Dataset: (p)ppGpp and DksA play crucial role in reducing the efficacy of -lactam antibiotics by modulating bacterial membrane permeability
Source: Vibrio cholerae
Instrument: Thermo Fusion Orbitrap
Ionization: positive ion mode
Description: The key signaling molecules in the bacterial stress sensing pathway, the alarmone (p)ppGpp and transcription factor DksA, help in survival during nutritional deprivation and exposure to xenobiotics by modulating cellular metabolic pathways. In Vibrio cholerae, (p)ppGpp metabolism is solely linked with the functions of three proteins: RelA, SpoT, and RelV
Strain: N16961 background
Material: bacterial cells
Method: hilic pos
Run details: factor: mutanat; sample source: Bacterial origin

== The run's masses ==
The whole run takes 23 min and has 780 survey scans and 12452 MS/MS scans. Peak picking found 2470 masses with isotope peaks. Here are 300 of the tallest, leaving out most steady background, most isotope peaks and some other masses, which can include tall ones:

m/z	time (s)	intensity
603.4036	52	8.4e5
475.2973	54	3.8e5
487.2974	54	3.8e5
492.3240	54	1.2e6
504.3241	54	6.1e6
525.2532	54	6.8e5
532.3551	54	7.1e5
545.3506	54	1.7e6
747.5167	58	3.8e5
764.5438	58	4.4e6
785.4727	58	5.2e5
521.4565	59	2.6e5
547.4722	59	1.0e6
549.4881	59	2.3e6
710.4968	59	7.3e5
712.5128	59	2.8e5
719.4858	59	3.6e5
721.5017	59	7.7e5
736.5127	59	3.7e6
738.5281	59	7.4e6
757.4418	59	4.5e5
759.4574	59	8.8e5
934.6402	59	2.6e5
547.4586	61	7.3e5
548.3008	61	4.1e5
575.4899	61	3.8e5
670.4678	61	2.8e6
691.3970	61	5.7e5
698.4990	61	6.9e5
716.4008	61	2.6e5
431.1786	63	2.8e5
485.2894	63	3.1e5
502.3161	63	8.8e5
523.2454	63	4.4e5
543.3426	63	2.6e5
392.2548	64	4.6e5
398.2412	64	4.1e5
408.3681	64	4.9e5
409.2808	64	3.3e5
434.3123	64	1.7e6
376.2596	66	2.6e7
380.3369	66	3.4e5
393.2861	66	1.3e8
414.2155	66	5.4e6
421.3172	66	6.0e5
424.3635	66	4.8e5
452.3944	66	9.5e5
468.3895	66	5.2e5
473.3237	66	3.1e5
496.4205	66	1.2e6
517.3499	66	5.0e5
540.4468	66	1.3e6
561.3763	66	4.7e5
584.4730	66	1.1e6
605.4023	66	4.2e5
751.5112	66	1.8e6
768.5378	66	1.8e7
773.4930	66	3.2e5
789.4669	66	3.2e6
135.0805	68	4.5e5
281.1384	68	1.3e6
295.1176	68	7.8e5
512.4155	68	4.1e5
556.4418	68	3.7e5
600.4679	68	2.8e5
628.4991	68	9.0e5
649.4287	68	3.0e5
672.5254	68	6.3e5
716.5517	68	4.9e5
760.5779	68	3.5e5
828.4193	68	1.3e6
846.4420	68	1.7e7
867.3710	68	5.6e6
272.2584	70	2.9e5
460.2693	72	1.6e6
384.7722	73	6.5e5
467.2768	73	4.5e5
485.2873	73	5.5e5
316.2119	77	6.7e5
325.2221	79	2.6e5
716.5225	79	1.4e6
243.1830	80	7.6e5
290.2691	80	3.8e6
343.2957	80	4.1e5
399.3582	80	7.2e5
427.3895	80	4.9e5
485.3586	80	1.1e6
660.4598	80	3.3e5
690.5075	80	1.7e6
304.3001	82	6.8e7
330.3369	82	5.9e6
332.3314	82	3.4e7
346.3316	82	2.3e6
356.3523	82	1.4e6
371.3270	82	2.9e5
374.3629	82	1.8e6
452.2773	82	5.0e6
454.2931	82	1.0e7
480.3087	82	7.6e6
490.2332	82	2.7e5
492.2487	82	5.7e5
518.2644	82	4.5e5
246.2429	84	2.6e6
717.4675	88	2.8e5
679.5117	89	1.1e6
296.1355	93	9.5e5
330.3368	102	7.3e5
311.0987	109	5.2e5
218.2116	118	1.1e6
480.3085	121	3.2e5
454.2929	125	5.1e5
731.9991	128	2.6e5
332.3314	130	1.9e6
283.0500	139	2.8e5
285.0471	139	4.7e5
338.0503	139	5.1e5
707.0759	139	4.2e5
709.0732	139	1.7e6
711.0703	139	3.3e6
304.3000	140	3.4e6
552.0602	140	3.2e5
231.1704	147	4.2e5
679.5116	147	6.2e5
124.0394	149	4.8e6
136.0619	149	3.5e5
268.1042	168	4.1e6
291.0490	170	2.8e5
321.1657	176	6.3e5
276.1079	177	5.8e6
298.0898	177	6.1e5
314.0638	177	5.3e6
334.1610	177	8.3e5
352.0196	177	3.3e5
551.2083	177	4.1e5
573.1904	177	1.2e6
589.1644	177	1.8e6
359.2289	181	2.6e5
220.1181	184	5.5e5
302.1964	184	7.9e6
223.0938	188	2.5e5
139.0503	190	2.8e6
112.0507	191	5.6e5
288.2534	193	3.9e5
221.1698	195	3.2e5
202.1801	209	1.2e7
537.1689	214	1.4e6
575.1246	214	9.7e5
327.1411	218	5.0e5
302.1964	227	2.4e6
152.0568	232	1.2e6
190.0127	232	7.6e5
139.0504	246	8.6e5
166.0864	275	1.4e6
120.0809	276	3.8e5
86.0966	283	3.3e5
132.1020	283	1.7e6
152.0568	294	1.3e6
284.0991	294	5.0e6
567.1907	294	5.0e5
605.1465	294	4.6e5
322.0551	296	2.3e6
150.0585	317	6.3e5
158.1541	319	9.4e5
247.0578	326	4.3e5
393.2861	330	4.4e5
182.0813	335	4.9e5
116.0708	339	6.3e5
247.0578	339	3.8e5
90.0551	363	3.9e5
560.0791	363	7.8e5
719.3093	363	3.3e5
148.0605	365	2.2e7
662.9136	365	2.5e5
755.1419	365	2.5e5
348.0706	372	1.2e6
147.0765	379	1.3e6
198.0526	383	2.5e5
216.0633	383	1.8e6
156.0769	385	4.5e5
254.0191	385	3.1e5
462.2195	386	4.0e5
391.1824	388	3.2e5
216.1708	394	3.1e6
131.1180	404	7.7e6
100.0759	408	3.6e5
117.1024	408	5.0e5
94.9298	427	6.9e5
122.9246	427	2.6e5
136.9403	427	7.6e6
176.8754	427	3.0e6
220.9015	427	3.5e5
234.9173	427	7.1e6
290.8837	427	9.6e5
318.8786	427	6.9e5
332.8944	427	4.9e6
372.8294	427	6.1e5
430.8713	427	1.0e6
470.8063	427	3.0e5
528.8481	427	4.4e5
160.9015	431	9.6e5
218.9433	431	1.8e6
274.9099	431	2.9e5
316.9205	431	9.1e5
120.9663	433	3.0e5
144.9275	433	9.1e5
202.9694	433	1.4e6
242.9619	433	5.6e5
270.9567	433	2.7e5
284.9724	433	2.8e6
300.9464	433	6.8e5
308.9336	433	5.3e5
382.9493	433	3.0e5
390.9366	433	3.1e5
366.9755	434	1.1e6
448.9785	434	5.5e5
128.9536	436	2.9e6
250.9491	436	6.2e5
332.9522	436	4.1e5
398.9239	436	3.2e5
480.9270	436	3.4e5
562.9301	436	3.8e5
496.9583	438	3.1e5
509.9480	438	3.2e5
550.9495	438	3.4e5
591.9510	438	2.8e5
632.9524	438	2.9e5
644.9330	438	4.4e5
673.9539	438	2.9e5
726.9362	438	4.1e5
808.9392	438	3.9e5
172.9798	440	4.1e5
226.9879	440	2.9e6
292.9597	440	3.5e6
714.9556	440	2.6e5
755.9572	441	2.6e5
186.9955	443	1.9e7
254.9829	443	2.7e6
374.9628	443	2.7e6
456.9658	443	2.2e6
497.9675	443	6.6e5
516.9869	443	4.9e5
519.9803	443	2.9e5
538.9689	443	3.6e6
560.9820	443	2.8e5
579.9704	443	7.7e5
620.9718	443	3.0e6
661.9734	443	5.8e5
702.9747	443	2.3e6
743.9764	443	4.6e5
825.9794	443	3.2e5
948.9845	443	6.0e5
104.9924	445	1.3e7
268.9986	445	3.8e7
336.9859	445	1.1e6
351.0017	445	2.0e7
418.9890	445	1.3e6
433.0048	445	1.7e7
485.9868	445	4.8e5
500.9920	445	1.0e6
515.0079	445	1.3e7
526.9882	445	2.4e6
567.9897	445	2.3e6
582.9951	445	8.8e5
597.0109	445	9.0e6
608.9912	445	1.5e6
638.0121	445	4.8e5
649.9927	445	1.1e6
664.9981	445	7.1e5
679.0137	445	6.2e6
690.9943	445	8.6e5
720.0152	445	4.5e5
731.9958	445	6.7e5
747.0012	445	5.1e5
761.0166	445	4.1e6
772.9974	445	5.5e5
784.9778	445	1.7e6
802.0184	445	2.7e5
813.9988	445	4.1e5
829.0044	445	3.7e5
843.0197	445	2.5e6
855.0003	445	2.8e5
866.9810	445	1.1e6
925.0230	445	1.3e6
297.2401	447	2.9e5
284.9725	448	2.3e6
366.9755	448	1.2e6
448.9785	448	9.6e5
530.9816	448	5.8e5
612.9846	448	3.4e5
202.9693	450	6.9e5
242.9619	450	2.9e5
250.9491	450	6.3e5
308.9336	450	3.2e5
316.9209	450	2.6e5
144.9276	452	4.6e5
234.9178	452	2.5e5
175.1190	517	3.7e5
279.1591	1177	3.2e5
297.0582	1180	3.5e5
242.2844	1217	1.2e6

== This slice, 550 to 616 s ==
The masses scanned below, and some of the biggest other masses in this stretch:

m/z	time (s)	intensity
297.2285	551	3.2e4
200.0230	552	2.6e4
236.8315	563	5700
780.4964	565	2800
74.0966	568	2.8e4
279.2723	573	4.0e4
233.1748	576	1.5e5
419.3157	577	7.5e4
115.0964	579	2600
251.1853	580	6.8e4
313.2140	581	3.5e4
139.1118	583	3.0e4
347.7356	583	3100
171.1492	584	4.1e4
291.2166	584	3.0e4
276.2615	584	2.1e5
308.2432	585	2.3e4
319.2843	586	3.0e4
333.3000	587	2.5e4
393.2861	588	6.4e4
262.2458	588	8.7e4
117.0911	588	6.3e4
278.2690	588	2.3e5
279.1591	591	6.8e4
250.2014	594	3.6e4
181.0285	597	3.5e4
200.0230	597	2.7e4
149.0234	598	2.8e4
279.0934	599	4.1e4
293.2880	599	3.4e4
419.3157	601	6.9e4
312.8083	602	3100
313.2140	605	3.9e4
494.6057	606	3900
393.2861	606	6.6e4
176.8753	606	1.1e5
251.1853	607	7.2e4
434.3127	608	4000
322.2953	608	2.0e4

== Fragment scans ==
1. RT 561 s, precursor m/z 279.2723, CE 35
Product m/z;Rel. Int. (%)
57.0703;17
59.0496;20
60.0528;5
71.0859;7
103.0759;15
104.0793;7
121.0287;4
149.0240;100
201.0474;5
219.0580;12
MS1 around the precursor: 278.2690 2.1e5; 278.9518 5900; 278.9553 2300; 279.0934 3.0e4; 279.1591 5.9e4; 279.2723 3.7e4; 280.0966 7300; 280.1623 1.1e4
The ion is C15H36NO3+. The selected precursor is its M+1 isotope peak. The spectrum may be mixed.

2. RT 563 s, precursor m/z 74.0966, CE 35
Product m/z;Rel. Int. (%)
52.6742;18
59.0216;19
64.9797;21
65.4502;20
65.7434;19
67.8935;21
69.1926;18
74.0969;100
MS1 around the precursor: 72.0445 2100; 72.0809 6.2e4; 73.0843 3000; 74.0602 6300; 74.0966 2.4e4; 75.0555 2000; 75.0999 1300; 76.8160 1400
Tentative composition C4H12N+. Some main peaks are unassigned, so the spectrum may be mixed.

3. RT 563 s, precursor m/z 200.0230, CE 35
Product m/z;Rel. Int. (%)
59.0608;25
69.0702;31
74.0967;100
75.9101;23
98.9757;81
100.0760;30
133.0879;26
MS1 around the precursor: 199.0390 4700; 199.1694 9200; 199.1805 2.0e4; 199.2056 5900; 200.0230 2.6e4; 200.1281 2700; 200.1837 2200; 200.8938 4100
Reads as inorganic or metal-containing ion. A better scan would help confirm this.

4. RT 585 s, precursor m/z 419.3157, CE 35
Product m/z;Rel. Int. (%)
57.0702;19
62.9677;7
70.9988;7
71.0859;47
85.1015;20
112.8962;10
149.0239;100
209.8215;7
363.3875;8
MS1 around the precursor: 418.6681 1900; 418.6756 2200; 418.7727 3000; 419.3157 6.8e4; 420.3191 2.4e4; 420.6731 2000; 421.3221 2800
Candidate ion formulas, none certain: C26H43O4+ 0.75. Under C26H43O4+: assigned ions: 149.0239 C8H5O3+, 85.1015 C6H13+, 71.0859 C5H11+, 57.0702 C4H9+. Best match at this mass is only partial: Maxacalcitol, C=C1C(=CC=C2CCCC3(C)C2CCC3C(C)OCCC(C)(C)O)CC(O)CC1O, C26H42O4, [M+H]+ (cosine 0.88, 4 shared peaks).

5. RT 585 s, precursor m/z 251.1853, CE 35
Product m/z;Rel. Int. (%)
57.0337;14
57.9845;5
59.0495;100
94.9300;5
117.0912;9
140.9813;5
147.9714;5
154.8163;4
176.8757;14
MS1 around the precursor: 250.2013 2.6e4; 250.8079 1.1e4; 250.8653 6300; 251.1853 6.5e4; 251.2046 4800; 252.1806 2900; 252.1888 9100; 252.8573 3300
Tentatively Tetrapropylene glycol, CC(O)COC(C)COC(C)COC(C)CO (C12H26O5, [M+H]+). Class: Organooxygen compounds.
Peaks:
  117.0912 = C6H13O2+
  59.0495 = C3H7O+
  57.0337 = C3H5O+
Chance of each structure for C12H26O5 [M+H]+:
  Tetrapropylene glycol, CC(O)COC(C)COC(C)COC(C)CO 0.53
  CC(O)COC(C)COCC(C)OCC(C)O 0.06
  1-[2-[2-(2-hydroxypropoxy)propoxy]propoxy]propan-2-ol, CC(O)COCC(C)OCC(C)OCC(C)O 0.05
  CC(O)COCC(C)OC(C)COCC(C)O 0.05
  3-[3-[3-(3-hydroxypropoxy)propoxy]propoxy]propan-1-ol, OCCCOCCCOCCCOCCCO 0.05
  not listed 0.26

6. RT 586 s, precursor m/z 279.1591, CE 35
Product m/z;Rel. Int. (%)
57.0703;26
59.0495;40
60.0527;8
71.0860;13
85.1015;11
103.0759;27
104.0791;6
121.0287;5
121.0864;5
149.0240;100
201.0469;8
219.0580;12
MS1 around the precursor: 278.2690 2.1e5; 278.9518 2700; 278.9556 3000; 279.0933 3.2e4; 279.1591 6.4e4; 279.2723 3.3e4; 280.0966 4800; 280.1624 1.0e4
C16H23O4+; most likely C16H22O4 as [M+H]+. No structure assigned. Class: Benzene and substituted derivatives. The spectrum may be mixed.
Peaks:
  149.0240 = C8H5O3+
  121.0864 = C5H13O3+
  121.0287 = C7H5O2+
  103.0759 = C5H11O2+
  85.1015 = C6H13+
  71.0860 = C5H11+
  59.0495 = C3H7O+
  57.0703 = C4H9+

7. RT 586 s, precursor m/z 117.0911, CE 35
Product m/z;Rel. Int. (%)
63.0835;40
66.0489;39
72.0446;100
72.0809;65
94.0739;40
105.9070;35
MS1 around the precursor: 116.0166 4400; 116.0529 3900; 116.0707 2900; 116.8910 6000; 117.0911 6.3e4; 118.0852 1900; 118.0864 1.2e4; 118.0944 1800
C6H13O2+; most likely C6H12O2 as [M+H]+. No structure assigned. Some main peaks are unassigned, so the spectrum may be mixed.

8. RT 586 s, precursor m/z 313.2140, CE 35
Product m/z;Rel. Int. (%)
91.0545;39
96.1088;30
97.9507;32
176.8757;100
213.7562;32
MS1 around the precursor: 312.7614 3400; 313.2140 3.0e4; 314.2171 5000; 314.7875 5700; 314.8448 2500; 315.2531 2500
The ion is C16H34KO3+. Another ion of the same compound would help confirm this. Some main peaks are unassigned, so the spectrum may be mixed.

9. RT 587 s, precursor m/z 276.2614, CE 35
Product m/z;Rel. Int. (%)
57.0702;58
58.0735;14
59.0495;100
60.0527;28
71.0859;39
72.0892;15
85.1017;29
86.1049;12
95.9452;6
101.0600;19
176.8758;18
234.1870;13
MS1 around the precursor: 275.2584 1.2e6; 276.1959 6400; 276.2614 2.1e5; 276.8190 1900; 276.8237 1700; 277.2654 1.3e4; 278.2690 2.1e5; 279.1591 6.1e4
C16H35O3+; most likely C16H34O3 as [M+H]+. No structure assigned. The selected precursor is its M+1 isotope peak.

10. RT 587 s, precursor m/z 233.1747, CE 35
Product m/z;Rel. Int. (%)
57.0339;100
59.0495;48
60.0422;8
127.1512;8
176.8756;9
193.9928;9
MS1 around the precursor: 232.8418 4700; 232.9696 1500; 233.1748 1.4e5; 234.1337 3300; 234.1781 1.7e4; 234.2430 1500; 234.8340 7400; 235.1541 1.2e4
Tentative composition C12H25O4+.
Peaks:
  59.0495 = C3H7O+
  57.0339 = C3H5O+
Chance of each structure:
  CC(O)COC(C)COCC(C)OCC(C)O as [M+H-H2O]+ 0.04
  Tetrapropylene glycol, CC(O)COC(C)COC(C)COC(C)CO as [M+H-H2O]+ 0.04
  CC=COCC(C)OCC(C)OCC(C)O as [M+H]+ 0.03
  not listed 0.89

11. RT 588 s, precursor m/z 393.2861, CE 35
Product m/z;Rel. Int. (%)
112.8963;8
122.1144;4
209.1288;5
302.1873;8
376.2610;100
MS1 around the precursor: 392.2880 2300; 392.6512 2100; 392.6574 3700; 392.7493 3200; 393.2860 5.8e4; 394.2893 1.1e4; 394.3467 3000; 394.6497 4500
[M+NH4]+ of C21H33N3O3; a weak lead is CC(C)(C)C(=O)Nc1cc(NC(=O)C(C)(C)C)cc(NC(=O)C(C)(C)C)c1 or something close to it. Class: Benzene and substituted derivatives.
Peaks:
  376.2610 = C21H34N3O3+ loss of NH3
  209.1288 = C11H17N2O2+
Chance of each structure for C21H33N3O3 [M+NH4]+:
  CC(C)(C)C(=O)Nc1cc(NC(=O)C(C)(C)C)cc(NC(=O)C(C)(C)C)c1 0.43
  not listed 0.57

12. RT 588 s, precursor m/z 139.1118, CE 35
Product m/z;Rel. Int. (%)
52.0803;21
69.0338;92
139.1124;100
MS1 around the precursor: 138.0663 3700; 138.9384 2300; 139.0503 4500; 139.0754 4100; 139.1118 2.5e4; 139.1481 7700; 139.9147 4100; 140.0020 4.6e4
The ion is C9H15O+. A better scan would help confirm this.
Peaks:
  139.1124 = precursor
  69.0338 = C4H5O+ loss of C5H10
Chance of each structure for C9H14O [M+H]+:
  Isophorone, CC1=CC(=O)CC(C)(C)C1 0.33
  not listed 0.67

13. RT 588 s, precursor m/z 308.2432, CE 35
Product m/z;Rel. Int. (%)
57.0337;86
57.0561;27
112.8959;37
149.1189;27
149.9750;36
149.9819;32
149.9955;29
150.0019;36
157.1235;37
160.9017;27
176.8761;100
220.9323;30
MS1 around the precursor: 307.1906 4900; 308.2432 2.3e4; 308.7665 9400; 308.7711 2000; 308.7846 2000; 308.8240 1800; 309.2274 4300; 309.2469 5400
Tentative composition C15H34NO5+. Another ion of the same compound would help confirm this. Some main peaks are unassigned, so the spectrum may be mixed.

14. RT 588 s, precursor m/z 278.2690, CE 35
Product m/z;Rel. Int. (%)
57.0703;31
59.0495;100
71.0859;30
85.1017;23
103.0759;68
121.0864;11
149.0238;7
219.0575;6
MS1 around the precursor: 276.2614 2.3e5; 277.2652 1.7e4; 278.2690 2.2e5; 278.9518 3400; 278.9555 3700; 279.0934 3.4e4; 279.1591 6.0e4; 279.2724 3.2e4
[M+NH4]+ of C15H32O3; a weak lead is 1-[2-(2-methoxyethoxy)ethoxy]decane, CCCCCCCCCCOCCOCCOC or something close to it. Class: Organooxygen compounds.
Peaks:
  121.0864 = C5H13O3+
  103.0759 = C5H11O2+
  85.1017 = C6H13+
  71.0859 = C5H11+
  59.0495 = C3H7O+
  57.0703 = C4H9+

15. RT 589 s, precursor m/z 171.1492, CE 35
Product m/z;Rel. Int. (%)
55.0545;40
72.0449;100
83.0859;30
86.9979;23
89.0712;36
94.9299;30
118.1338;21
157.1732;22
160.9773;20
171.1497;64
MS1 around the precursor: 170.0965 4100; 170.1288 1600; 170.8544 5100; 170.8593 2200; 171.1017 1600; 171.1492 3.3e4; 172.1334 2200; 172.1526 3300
Tentatively 3-Cyclohexyl-1,1-dimethylurea, CN(C)C(=O)NC1CCCCC1 (C9H18N2O, [M+H]+).
Peaks:
  171.1497 = precursor
  89.0712 = C3H9N2O+ loss of C6H10
  83.0859 = C6H11+ loss of C3H8N2O
  72.0449 = C3H6NO+ loss of C6H13N
  55.0545 = C4H7+
Chance of each structure for C9H18N2O [M+H]+:
  3-Cyclohexyl-1,1-dimethylurea, CN(C)C(=O)NC1CCCCC1 0.58
  N,N,4,4,6-pentamethyl-5,6-dihydro-1,3-oxazin-2-amine, CC1CC(C)(C)N=C(N(C)C)O1 0.05
  not listed 0.37

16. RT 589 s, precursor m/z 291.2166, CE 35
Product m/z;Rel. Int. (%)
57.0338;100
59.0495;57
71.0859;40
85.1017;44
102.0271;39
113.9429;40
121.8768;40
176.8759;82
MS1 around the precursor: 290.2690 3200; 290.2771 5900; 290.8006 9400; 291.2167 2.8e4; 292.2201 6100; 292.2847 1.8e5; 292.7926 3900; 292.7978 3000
Tentative composition C15H31O5+.
Peaks:
  85.1017 = C6H13+
  71.0859 = C5H11+
  59.0495 = C3H7O+
  57.0338 = C3H5O+

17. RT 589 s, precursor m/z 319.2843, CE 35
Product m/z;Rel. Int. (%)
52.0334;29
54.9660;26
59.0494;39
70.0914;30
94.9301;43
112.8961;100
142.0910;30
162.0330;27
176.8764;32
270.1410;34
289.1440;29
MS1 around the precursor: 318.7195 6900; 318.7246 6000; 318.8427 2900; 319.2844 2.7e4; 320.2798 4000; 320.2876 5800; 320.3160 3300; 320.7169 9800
Tentative composition C18H39O4+. Another ion of the same compound would help confirm this. Some main peaks are unassigned, so the spectrum may be mixed.

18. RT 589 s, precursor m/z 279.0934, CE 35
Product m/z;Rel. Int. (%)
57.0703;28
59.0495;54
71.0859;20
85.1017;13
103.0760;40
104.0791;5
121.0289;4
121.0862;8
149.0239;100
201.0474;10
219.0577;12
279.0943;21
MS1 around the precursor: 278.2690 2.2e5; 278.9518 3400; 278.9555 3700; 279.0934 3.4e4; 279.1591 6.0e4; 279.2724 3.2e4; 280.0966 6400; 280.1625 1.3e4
Tentative composition C18H16OP+. Some main peaks are unassigned, so the spectrum may be mixed. The spectrum may be mixed.

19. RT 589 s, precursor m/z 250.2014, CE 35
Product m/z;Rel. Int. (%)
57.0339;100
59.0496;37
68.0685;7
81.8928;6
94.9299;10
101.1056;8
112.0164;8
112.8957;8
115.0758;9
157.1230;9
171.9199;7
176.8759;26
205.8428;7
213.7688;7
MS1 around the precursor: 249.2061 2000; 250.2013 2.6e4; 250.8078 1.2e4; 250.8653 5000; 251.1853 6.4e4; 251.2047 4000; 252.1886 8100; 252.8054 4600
C12H28NO4+; most likely C12H24O4 as [M+NH4]+. No structure assigned. A better scan would help confirm this.
Peaks:
  157.1230 = C9H17O2+
  115.0758 = C6H11O2+
  59.0496 = C3H7O+
  57.0339 = C3H5O+
Chance of each structure for C12H24O4 [M+NH4]+:
  C=CCOCC(C)OCC(C)OCC(C)O 0.31
  2-[2-(2-prop-2-enoxypropoxy)propoxy]propan-1-ol, C=CCOC(C)COC(C)COC(C)CO 0.07
  not listed 0.62

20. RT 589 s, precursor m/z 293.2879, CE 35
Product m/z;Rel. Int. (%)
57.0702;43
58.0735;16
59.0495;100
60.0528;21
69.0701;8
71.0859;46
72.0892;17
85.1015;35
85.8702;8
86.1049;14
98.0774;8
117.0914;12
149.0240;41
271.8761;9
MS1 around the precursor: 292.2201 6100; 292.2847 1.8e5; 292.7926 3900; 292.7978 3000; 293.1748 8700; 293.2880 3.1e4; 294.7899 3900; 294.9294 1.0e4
C16H38NO3+; most likely C16H34O3 as [M+NH4]+. No structure assigned. The selected precursor is its M+1 isotope peak.

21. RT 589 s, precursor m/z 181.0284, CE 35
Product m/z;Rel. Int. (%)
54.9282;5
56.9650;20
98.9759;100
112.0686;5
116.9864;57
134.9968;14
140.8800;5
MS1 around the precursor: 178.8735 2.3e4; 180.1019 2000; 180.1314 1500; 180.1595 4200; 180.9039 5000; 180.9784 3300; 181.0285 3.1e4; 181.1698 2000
Reads as inorganic or metal-containing ion.

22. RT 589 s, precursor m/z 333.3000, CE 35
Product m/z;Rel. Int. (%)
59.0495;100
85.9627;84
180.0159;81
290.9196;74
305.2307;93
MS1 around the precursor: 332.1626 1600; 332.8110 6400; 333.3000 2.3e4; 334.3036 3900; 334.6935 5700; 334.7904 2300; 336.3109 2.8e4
Tentative composition C19H41O4+. Some main peaks are unassigned, so the spectrum may be mixed.

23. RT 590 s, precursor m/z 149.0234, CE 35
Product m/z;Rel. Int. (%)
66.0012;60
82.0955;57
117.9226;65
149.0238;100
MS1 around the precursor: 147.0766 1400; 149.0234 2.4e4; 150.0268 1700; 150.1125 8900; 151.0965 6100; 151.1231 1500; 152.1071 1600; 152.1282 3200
Tentative composition C8H5O3+. Some main peaks are unassigned, so the spectrum may be mixed.

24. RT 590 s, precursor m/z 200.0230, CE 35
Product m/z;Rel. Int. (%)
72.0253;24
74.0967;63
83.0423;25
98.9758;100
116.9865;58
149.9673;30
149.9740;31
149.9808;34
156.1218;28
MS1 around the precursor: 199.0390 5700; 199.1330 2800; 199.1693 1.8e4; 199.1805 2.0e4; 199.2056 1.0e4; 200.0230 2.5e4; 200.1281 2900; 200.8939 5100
Reads as inorganic or metal-containing ion.

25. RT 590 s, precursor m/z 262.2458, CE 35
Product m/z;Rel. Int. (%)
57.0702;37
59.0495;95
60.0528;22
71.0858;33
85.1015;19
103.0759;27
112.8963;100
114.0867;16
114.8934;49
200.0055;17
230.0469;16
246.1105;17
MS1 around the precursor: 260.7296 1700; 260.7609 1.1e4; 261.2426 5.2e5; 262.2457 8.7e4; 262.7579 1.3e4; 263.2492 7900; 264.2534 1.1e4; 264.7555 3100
The ion is C15H33O3+. The selected precursor is its M+1 isotope peak.

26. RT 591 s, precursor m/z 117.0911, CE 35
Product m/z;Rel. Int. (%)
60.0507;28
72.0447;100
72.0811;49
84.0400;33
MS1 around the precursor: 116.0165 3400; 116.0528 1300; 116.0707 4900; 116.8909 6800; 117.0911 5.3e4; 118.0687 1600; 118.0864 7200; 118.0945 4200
Tentative composition C6H13O2+. Some main peaks are unassigned, so the spectrum may be mixed.

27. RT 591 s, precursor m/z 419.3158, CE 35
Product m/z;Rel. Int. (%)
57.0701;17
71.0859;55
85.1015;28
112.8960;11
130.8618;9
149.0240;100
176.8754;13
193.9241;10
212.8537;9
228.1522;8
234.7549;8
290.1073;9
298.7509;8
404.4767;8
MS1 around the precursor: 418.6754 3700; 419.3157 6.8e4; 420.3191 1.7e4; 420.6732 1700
C26H43O4+; most likely C26H42O4 as [M+H]+. No structure assigned. Class: Benzene and substituted derivatives. A better scan would help confirm this.
Peaks:
  149.0240 = C8H5O3+
  85.1015 = C6H13+
  71.0859 = C5H11+
  57.0701 = C4H9+

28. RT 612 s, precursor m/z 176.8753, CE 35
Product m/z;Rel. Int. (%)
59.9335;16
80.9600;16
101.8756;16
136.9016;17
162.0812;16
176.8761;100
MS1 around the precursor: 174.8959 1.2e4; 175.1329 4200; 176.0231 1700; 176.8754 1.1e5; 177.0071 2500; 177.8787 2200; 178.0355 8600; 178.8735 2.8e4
Reads as inorganic or metal-containing ion.

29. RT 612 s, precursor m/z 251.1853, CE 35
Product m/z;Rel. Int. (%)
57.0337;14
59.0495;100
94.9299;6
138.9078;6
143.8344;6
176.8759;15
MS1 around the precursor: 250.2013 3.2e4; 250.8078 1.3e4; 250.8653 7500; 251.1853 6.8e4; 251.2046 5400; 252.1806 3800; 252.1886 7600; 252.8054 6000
Tentatively Tetrapropylene glycol, CC(O)COC(C)COC(C)COC(C)CO (C12H26O5, [M+H]+). Class: Organooxygen compounds.
Peaks:
  59.0495 = C3H7O+
  57.0337 = C3H5O+
Chance of each structure for C12H26O5 [M+H]+:
  Tetrapropylene glycol, CC(O)COC(C)COC(C)COC(C)CO 0.52
  CC(O)COC(C)COCC(C)OCC(C)O 0.06
  1-[2-[2-(2-hydroxypropoxy)propoxy]propoxy]propan-2-ol, CC(O)COCC(C)OCC(C)OCC(C)O 0.05
  CC(O)COCC(C)OC(C)COCC(C)O 0.05
  3-[3-[3-(3-hydroxypropoxy)propoxy]propoxy]propan-1-ol, OCCCOCCCOCCCOCCCO 0.05
  not listed 0.27

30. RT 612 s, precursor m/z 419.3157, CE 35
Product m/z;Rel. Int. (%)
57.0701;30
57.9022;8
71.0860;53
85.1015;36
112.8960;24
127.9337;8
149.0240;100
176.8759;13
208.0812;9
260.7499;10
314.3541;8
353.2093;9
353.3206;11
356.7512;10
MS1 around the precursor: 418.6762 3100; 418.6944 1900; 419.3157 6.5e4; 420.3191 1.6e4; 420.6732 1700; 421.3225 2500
Candidate ion formulas, none certain: C26H43O4+ 0.88. The first would be C26H42O4 as [M+H]+. Under C26H43O4+: assigned product ions: 149.0240 C8H5O3+, 85.1015 C6H13+, 71.0860 C5H11+, 57.0701 C4H9+.

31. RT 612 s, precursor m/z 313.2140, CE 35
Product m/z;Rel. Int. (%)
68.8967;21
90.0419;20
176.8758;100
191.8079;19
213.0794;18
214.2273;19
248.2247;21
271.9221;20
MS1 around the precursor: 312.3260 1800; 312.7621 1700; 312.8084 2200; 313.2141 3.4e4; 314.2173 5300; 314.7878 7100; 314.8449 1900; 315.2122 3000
The ion is C16H34KO3+. Another ion of the same compound would help confirm this. Some main peaks are unassigned, so the spectrum may be mixed.

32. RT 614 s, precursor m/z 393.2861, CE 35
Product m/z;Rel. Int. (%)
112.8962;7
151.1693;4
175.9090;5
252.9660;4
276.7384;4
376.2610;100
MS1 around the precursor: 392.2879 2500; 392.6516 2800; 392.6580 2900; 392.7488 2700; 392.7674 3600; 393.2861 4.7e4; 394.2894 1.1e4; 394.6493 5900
Tentatively CC(C)(C)C(=O)Nc1cc(NC(=O)C(C)(C)C)cc(NC(=O)C(C)(C)C)c1 (C21H33N3O3, [M+NH4]+). Class: Benzene and substituted derivatives. A better scan would help confirm this.
Peaks:
  376.2610 = C21H34N3O3+ loss of NH3
Chance of each structure for C21H33N3O3 [M+NH4]+:
  CC(C)(C)C(=O)Nc1cc(NC(=O)C(C)(C)C)cc(NC(=O)C(C)(C)C)c1 0.55
  not listed 0.45

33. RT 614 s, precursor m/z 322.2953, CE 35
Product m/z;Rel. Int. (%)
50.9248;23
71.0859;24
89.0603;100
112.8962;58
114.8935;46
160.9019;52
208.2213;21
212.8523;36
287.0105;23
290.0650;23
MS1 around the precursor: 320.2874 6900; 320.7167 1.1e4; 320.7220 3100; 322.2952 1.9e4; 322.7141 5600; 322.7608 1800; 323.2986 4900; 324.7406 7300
No annotation.

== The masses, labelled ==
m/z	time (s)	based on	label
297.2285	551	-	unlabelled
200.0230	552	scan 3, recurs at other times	probably an inorganic or metal-containing ion (perhaps background, or a peak's tail)
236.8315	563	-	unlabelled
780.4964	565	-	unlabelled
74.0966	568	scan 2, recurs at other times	tentatively C4H12N+ (the spectrum may be mixed) (perhaps background, or a peak's tail)
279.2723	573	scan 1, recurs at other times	perhaps an isotope peak of C15H36NO3+ (perhaps background, or a peak's tail)
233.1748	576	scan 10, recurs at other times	tentatively C12H25O4+ (perhaps background, or a peak's tail)
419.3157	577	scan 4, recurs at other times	unlabelled (perhaps background, or a peak's tail)
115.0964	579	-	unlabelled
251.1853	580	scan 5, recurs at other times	tentatively Tetrapropylene glycol, C12H26O5 [M+H]+, usually a lab contaminant (perhaps background, or a peak's tail)
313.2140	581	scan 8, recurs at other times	probably C16H34KO3+ (the spectrum may be mixed) (perhaps background, or a peak's tail)
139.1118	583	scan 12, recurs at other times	probably C9H15O+ (perhaps background, or a peak's tail)
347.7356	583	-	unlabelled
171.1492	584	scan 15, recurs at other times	tentatively 3-Cyclohexyl-1,1-dimethylurea, C9H18N2O [M+H]+ (perhaps background, or a peak's tail)
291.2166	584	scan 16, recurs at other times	tentatively C15H31O5+ (perhaps background, or a peak's tail)
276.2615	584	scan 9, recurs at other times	perhaps an isotope peak of C16H35O3+ (perhaps background, or a peak's tail)
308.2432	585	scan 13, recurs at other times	tentatively C15H34NO5+ (the spectrum may be mixed) (perhaps background, or a peak's tail)
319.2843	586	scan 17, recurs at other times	tentatively C18H39O4+ (the spectrum may be mixed) (perhaps background, or a peak's tail)
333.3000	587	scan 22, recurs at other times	tentatively C19H41O4+ (the spectrum may be mixed) (perhaps background, or a peak's tail)
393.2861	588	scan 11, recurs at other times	tentatively CC(C)(C)C(=O)Nc1cc(NC(=O)C(C)(C)C)cc(NC(=O)C(C)(C)C)c1 or an isomer, C21H33N3O3 [M+NH4]+, usually a lab contaminant (perhaps background, or a peak's tail)
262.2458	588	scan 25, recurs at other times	perhaps an isotope peak of C15H33O3+ (perhaps background, or a peak's tail)
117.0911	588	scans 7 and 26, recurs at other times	probably C6H12O2 [M+H]+ (the spectrum may be mixed) (perhaps background, or a peak's tail)
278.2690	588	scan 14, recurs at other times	tentatively 1-[2-(2-methoxyethoxy)ethoxy]decane or an isomer, C15H32O3 [M+NH4]+, usually a lab contaminant (perhaps background, or a peak's tail)
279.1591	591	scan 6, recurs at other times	probably C16H22O4 [M+H]+ (the spectrum may be mixed) (perhaps background, or a peak's tail)
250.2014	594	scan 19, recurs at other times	probably C12H24O4 [M+NH4]+ (perhaps background, or a peak's tail)
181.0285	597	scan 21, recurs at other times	probably an inorganic or metal-containing ion (perhaps background, or a peak's tail)
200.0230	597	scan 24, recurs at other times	probably an inorganic or metal-containing ion (perhaps background, or a peak's tail)
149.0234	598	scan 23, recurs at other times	tentatively C8H5O3+ (the spectrum may be mixed) (perhaps background, or a peak's tail)
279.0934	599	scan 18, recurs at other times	tentatively C18H16OP+ (the spectrum may be mixed) (perhaps background, or a peak's tail)
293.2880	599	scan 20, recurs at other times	perhaps an isotope peak of C16H38NO3+ (perhaps background, or a peak's tail)
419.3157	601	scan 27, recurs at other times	probably C26H42O4 [M+H]+ (perhaps background, or a peak's tail)
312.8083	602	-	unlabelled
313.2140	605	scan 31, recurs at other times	probably C16H34KO3+ (the spectrum may be mixed) (perhaps background, or a peak's tail)
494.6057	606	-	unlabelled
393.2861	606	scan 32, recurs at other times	tentatively CC(C)(C)C(=O)Nc1cc(NC(=O)C(C)(C)C)cc(NC(=O)C(C)(C)C)c1, C21H33N3O3 [M+NH4]+, usually a lab contaminant (perhaps background, or a peak's tail)
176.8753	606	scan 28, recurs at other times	probably an inorganic or metal-containing ion (perhaps background, or a peak's tail)
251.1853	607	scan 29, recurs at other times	tentatively Tetrapropylene glycol, C12H26O5 [M+H]+, usually a lab contaminant (perhaps background, or a peak's tail)
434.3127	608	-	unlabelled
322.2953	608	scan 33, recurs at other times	unlabelled (perhaps background, or a peak's tail)